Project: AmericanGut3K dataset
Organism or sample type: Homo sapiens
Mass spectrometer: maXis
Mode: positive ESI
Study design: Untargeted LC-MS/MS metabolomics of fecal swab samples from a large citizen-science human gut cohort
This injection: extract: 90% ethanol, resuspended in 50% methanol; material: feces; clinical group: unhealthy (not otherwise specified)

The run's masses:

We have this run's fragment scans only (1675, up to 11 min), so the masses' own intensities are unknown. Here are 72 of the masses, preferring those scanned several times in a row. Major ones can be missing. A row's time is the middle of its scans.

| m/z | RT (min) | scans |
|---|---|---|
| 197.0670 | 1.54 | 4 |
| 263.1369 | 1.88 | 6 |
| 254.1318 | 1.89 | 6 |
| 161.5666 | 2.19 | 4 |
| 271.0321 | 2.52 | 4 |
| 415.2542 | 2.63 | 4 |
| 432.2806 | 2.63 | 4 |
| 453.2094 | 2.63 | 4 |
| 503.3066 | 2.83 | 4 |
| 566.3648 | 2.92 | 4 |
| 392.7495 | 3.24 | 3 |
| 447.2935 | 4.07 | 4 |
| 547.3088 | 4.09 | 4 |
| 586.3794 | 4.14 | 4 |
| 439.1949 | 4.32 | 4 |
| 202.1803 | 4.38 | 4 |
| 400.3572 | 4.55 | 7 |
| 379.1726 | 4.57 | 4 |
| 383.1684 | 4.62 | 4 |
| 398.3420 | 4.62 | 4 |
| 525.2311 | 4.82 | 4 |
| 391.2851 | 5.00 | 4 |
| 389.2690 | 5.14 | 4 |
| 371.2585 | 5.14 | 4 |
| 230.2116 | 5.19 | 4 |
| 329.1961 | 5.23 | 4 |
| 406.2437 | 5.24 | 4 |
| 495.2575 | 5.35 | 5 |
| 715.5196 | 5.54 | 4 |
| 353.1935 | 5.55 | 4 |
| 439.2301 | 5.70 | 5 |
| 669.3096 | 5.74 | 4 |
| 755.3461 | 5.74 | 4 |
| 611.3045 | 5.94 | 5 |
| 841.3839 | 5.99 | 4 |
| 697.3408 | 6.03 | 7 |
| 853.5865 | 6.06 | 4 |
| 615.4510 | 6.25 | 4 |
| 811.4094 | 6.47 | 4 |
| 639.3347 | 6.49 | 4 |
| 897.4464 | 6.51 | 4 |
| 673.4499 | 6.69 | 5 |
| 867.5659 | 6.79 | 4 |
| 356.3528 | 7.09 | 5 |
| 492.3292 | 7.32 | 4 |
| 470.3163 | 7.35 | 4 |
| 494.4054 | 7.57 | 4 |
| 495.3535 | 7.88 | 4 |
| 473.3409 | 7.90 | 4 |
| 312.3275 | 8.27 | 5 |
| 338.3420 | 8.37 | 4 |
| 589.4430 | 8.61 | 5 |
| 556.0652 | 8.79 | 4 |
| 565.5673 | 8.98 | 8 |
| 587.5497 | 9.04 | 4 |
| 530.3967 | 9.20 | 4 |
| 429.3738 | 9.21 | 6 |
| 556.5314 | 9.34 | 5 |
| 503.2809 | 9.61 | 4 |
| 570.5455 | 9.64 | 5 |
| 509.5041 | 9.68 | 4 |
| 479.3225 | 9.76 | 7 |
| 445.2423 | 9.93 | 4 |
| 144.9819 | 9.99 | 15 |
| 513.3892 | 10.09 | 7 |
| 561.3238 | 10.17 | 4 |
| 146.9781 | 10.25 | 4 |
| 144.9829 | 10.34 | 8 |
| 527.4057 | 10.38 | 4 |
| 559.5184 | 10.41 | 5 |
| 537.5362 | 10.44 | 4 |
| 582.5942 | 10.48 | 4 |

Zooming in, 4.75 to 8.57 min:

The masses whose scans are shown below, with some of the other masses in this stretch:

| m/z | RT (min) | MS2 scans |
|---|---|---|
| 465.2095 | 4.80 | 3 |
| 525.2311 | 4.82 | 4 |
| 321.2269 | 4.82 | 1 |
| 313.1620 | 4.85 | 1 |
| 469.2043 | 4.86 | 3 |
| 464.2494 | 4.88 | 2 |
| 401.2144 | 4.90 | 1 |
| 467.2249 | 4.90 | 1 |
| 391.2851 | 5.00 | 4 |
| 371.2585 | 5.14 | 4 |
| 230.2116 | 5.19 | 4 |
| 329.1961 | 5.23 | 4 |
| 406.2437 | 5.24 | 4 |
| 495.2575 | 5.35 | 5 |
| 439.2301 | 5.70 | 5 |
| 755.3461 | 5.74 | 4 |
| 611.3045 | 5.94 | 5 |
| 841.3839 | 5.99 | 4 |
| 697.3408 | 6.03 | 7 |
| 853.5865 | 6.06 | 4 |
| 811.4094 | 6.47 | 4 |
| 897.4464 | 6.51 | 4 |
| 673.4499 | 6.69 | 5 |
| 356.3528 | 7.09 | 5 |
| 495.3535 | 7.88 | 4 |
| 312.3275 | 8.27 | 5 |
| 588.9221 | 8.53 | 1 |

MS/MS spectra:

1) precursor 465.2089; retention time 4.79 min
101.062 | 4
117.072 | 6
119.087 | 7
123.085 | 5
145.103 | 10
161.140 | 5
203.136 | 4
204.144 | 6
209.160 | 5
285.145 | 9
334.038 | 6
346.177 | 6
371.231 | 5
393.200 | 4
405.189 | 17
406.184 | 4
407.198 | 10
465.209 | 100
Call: Tentative composition C22H34NaO9+. A better scan would help confirm this.

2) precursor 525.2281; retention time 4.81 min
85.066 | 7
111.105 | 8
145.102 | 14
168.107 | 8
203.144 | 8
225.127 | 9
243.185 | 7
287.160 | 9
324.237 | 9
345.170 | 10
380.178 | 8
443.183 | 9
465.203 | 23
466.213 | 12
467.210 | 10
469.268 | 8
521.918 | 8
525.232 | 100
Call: Tentative composition C24H38NaO11+. A better scan would help confirm this.

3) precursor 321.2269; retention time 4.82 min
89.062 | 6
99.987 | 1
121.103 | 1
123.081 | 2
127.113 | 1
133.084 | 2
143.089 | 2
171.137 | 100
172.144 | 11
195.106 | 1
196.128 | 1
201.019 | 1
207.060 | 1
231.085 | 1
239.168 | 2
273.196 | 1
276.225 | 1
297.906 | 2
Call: Likely 2-[2-[2-(2-hydroxyethoxy)ethoxy]ethoxy]ethyl octanoate, CCCCCCCC(=O)OCCOCCOCCOCCO (C16H32O6, [M+H]+). Class: Fatty Acyls. A better scan would help confirm this.
Assigned peaks: 171.137 = C10H19O2+
Possible structures for C16H32O6 [M+H]+ (probability): 2-[2-[2-(2-hydroxyethoxy)ethoxy]ethoxy]ethyl octanoate, CCCCCCCC(=O)OCCOCCOCCOCCO, p=0.74; something else, p=0.26

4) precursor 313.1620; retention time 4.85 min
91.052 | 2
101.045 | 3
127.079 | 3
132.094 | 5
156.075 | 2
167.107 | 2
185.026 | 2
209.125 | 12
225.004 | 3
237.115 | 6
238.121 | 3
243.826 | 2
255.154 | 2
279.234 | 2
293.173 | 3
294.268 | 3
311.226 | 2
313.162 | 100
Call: Tentative composition C14H26NaO6+. A better scan would help confirm this.

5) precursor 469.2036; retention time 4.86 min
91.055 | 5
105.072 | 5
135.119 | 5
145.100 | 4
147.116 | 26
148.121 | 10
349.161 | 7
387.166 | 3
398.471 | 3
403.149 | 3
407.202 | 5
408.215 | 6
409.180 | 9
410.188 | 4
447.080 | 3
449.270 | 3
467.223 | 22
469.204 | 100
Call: Tentative composition C21H34NaO10+.
Assigned peaks: 147.116 = C11H15+; 349.161 = C17H26NaO6+; 387.166 = C18H27O9+ (C3H7NaO lost); 407.202 = C20H32NaO7+ (CH2O3 lost); 409.180 = C19H30NaO8+ (C2H4O2 lost); 410.188 = C19H31NaO8+•; 469.204 = C21H34NaO10+ (precursor)

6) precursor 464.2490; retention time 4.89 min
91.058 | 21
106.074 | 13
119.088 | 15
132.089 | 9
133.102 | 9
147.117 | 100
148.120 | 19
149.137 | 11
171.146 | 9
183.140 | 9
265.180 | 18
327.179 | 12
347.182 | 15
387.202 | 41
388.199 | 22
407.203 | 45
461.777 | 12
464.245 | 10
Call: Tentative composition C21H38NO10+. A better scan would help confirm this.

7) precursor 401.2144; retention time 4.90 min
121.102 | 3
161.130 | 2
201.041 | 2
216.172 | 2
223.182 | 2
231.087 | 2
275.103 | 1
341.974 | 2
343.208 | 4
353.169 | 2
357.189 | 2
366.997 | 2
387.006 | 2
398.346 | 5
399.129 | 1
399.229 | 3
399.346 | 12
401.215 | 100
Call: Ion formula C18H34NaO8+; adduct and structure open. A better scan would help confirm this.

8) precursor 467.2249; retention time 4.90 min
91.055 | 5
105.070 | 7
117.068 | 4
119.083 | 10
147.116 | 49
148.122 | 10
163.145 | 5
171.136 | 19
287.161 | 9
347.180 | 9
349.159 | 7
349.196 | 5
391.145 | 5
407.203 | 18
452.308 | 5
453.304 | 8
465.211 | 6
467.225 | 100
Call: Tentative composition C22H36NaO9+. A better scan would help confirm this.
Assigned peaks: 91.055 = C7H7+; 105.070 = C8H9+; 147.116 = C11H15+; 287.161 = C16H24NaO3+; 349.196 = C18H30NaO5+; 407.203 = C20H32NaO7+ (C2H4O2 lost); 467.225 = C22H36NaO9+ (precursor)

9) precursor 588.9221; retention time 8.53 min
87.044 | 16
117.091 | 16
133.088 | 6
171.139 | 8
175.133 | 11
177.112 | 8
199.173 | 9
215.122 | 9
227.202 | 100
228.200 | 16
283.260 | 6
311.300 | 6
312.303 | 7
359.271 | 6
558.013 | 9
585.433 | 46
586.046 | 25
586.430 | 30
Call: By mass alone: 117.091 C6H13O2+, 87.044 C4H7O2+.

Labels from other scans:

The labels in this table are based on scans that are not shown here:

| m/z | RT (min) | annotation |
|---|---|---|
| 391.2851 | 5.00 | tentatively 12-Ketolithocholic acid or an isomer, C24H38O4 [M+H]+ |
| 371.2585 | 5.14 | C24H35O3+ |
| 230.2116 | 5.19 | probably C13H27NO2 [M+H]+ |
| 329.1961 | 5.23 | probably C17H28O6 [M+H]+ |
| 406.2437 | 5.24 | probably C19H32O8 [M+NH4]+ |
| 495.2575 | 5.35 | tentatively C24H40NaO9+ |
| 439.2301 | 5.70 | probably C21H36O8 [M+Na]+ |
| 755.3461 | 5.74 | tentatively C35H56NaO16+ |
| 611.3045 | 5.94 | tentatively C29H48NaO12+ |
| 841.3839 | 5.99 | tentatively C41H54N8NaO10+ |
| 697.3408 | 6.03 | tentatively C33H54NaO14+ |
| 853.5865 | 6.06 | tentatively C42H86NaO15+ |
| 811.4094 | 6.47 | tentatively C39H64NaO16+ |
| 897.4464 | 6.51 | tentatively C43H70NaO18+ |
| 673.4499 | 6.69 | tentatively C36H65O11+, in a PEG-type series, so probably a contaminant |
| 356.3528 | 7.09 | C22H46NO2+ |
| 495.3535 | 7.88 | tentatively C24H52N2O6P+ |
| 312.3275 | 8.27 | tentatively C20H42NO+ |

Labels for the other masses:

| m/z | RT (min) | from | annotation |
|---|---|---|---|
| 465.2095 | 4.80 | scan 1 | tentatively C22H34NaO9+ |
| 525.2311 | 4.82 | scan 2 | tentatively C24H38NaO11+ |
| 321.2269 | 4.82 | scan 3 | likely 2-[2-[2-(2-hydroxyethoxy)ethoxy]ethoxy]ethyl octanoate, C16H32O6 [M+H]+, usually a lab contaminant |
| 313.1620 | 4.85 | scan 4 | tentatively C14H26NaO6+ |
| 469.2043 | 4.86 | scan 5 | tentatively C21H34NaO10+ |
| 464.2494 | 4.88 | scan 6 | tentatively C21H38NO10+ |
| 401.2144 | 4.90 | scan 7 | probably C18H34NaO8+ |
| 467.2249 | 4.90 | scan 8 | tentatively C22H36NaO9+ |
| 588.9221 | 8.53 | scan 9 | unassigned |